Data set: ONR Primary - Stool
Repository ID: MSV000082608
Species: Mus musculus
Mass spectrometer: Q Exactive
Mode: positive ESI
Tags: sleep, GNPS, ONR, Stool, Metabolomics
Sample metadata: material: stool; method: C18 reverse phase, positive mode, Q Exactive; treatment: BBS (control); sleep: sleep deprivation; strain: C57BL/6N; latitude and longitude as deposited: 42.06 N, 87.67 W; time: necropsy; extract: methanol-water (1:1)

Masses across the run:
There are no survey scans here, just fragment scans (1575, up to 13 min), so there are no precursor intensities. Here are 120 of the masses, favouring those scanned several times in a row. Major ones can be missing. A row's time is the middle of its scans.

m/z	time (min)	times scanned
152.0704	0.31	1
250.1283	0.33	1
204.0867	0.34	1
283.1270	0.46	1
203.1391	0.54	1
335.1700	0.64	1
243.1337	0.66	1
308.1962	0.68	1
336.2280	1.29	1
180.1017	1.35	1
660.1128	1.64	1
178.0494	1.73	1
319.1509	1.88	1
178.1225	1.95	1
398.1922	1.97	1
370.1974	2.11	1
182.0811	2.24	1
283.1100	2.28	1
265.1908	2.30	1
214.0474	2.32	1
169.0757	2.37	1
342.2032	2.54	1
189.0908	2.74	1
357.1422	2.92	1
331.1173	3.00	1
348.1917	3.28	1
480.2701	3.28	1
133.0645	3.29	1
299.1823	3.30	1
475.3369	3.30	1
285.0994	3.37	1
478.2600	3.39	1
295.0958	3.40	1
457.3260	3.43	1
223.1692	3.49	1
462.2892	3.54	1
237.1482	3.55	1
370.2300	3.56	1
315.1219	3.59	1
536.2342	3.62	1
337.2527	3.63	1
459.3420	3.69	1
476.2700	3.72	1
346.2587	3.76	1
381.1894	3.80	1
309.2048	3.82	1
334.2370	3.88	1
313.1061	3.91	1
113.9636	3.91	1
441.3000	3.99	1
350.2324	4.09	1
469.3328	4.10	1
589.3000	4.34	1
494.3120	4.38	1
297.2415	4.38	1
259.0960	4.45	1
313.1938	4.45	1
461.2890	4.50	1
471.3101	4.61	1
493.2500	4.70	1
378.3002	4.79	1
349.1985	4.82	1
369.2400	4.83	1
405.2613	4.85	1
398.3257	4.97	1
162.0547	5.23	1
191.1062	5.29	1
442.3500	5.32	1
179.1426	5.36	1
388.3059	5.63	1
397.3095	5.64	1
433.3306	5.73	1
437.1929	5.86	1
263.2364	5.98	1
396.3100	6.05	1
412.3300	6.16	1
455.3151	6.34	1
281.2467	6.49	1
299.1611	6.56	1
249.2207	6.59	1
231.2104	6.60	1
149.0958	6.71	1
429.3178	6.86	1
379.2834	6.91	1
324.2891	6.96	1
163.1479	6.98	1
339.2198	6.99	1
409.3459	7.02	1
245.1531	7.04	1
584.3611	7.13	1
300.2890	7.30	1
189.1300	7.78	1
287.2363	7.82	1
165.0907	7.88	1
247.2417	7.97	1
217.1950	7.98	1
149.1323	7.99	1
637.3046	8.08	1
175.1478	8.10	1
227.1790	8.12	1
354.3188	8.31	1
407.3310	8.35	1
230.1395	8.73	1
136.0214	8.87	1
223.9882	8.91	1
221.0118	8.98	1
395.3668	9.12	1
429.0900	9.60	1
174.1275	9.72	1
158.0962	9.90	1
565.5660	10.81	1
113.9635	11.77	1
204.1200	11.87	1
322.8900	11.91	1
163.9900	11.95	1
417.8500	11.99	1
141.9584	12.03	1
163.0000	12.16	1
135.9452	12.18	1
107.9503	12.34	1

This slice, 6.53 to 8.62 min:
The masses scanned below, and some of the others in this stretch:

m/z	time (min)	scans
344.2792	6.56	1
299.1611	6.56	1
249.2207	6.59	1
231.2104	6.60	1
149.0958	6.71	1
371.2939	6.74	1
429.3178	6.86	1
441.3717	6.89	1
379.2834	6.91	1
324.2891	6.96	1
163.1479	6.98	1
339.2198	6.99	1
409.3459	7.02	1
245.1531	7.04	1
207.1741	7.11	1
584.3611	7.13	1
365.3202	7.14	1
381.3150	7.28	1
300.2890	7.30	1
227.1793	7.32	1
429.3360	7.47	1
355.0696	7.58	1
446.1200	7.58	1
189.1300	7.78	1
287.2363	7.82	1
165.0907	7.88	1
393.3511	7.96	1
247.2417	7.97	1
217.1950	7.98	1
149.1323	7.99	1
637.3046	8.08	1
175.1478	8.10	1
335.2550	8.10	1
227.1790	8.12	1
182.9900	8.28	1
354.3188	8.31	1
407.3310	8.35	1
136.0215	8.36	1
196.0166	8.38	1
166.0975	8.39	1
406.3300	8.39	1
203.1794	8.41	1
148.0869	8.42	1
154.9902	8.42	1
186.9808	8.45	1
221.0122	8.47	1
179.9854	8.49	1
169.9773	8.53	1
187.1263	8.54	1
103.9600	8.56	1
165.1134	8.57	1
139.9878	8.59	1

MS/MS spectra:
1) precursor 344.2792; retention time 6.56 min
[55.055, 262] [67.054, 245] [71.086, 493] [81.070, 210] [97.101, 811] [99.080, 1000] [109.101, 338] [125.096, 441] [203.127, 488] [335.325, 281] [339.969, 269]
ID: Best ion formula, uncertain: C19H38NO4+.
Peaks:
- 55.055 C4H7+
- 67.054 C5H7+
- 71.086 C5H11+
- 81.070 C6H9+
- 97.101 C7H13+
- 99.080 C6H11O+
- 109.101 C8H13+
- 125.096 C8H13O+

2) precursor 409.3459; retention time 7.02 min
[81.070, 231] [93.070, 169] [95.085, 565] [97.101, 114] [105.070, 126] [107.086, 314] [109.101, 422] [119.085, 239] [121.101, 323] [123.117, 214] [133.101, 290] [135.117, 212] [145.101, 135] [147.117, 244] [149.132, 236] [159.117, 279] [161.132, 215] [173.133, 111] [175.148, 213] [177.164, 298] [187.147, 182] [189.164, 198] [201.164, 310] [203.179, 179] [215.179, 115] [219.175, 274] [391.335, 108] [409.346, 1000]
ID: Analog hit: Ursolic acid | CC1CCC2(C(=O)O)CCC3(C)C(=CCC4C5(C)CCC(O)C(C)(C)C5CCC43C)C2C1C | [M+H-H2O]+ | delta -30.0106 | -CH2O. (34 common, 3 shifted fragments) That gives C29H45O+. The formula is firmer than the structure.
Peaks:
- 81.070 C6H9+
- 93.070 C7H9+
- 95.085 C7H11+
- 97.101 C7H13+
- 105.070 C8H9+
- 107.086 C8H11+
- 109.101 C8H13+
- 119.085 C9H11+
- 121.101 C9H13+
- 123.117 C9H15+
- 133.101 C10H13+
- 135.117 C10H15+
- 145.101 C11H13+
- 147.117 C11H15+
- 149.132 C11H17+
- 159.117 C12H15+
- 161.132 C12H17+
- 173.133 C13H17+
- 175.148 C13H19+
- 177.164 C13H21+
- 187.147 C14H19+
- 189.164 C14H21+
- 201.164 C15H21+
- 203.179 C15H23+
- 215.179 C16H23+
- 219.175 C15H23O+
- 409.346 precursor

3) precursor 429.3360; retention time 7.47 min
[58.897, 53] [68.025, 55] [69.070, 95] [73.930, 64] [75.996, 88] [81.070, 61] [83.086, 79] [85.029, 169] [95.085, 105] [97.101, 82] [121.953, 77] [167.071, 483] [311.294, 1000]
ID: Ion formula C28H45O3+; adduct and structure open.
Peaks:
- 69.070 C5H9+
- 81.070 C6H9+
- 83.086 C6H11+
- 85.029 C4H5O2+
- 95.085 C7H11+
- 97.101 C7H13+
- 167.071 C9H11O3+
- 311.294 C20H39O2+

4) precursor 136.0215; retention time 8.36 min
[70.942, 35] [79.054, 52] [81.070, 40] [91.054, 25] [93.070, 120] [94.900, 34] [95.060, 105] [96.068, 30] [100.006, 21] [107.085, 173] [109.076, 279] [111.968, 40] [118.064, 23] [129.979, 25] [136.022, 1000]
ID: Likely inorganic or metal-containing ion. A better scan would help confirm this.

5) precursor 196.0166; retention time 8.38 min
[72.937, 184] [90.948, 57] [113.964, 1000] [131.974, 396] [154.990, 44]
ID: Likely inorganic or metal-containing ion.

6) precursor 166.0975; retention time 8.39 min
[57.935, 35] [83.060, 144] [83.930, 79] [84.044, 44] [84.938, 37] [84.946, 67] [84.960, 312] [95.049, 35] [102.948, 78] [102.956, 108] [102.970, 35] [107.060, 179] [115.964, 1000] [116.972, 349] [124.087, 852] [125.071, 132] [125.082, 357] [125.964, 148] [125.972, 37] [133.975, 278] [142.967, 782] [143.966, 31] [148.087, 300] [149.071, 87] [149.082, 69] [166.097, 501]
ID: Best ion formula, uncertain: C8H12N3O+. Some main peaks are unassigned, so the spectrum may be mixed.

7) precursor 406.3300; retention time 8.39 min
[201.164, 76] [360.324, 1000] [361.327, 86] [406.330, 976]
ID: Best ion formula, uncertain: C23H45NNaO3+. A better scan would help confirm this.
Peaks:
- 201.164 C15H21+
- 360.324 C22H43NNaO+ (CH2O2 lost)
- 406.330 precursor

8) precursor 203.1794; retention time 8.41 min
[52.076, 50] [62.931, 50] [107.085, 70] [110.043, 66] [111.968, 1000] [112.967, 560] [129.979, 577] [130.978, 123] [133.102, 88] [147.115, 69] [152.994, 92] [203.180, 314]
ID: Best ion formula, uncertain: C15H23+. A better scan would help confirm this. Some main peaks are unassigned, so the spectrum may be mixed.

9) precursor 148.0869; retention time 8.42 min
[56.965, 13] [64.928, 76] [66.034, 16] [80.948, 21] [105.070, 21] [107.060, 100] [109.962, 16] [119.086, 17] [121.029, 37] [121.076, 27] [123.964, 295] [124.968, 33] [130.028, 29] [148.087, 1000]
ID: Best ion formula, uncertain: C8H10N3+.

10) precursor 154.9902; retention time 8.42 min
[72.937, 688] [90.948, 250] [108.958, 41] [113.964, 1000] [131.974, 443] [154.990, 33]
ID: Likely inorganic or metal-containing ion.

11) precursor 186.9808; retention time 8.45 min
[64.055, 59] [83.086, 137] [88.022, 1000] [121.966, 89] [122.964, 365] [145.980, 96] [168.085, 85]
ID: Precursor loses CH2O2 + H2O to 122.964.

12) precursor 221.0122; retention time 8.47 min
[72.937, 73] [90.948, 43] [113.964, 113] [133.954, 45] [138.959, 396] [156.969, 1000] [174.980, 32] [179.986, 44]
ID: Likely inorganic or metal-containing ion.

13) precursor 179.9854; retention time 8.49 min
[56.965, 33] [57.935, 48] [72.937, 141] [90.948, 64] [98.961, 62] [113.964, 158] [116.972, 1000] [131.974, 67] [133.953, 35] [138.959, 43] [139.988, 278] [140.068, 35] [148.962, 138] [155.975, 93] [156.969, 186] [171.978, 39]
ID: Reads as iron adduct ion (FeC5H6N3O+).

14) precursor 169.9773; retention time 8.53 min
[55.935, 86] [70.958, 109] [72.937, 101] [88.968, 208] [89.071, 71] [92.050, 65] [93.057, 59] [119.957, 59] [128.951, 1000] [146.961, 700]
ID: Likely inorganic or metal-containing ion.

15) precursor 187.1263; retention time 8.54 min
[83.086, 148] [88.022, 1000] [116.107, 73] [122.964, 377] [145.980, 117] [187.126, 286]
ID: Tentatively 3-cyclohexyl-1,1-dimethylthiourea, CN(C)C(=S)NC1CCCCC1 (C9H18N2S, [M+H]+).
Peaks:
- 83.086 C6H11+
- 88.022 C3H6NS+ (C6H13N lost)
- 187.126 precursor
Ranked candidates for C9H18N2S [M+H]+:
- 3-cyclohexyl-1,1-dimethylthiourea, CN(C)C(=S)NC1CCCCC1: 0.62
- none of these: 0.38

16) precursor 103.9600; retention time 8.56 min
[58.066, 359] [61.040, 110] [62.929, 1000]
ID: Likely inorganic or metal-containing ion. A better scan would help confirm this.

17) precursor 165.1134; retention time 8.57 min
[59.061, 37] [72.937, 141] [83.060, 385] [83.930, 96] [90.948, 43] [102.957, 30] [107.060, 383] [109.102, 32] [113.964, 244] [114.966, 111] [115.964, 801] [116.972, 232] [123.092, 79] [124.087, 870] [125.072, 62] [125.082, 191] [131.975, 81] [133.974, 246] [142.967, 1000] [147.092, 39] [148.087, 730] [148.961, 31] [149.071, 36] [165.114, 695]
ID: Best ion formula, uncertain: C8H13N4+.

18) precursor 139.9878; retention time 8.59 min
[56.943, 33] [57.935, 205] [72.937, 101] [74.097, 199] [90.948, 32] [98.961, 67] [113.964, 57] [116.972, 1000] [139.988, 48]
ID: Likely inorganic or metal-containing ion.

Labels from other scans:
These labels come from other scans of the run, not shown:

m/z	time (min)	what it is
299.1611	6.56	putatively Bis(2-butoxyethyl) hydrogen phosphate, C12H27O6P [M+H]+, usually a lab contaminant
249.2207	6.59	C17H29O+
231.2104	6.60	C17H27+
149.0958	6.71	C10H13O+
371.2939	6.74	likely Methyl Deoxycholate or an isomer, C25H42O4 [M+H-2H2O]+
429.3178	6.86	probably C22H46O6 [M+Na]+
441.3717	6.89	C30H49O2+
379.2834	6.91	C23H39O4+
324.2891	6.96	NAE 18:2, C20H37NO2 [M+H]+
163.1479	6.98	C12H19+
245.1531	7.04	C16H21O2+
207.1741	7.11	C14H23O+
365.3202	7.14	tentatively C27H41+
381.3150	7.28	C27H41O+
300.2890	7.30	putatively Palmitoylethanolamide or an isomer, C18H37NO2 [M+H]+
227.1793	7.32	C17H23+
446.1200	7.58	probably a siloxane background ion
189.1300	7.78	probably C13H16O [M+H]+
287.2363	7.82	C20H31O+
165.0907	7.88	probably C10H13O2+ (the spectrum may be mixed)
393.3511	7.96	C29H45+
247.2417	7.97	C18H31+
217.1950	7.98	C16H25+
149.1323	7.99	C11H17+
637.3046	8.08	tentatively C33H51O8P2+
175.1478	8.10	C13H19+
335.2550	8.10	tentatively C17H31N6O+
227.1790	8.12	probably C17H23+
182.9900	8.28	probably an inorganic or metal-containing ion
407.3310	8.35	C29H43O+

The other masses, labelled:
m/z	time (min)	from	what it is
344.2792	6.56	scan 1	tentatively C19H38NO4+
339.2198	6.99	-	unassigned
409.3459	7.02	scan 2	C29H45O+
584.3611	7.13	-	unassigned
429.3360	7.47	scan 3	C28H45O3+
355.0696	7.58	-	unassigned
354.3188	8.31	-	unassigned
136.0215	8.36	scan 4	probably an inorganic or metal-containing ion
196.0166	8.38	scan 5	probably an inorganic or metal-containing ion
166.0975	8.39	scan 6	tentatively C8H12N3O+ (the spectrum may be mixed)
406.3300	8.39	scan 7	tentatively C23H45NNaO3+
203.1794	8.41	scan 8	tentatively C15H23+ (the spectrum may be mixed)
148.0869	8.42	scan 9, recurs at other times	tentatively C8H10N3+ (perhaps background, or a peak's tail)
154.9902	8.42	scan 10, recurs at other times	probably an inorganic or metal-containing ion (perhaps background, or a peak's tail)
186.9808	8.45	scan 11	unassigned
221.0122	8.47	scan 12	probably an inorganic or metal-containing ion
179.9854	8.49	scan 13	probably an iron adduct ion
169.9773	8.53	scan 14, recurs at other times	probably an inorganic or metal-containing ion (perhaps background, or a peak's tail)
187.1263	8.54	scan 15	tentatively 3-cyclohexyl-1,1-dimethylthiourea, C9H18N2S [M+H]+
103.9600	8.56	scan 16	probably an inorganic or metal-containing ion
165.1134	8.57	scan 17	tentatively C8H13N4+
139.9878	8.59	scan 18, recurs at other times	probably an inorganic or metal-containing ion (perhaps background, or a peak's tail)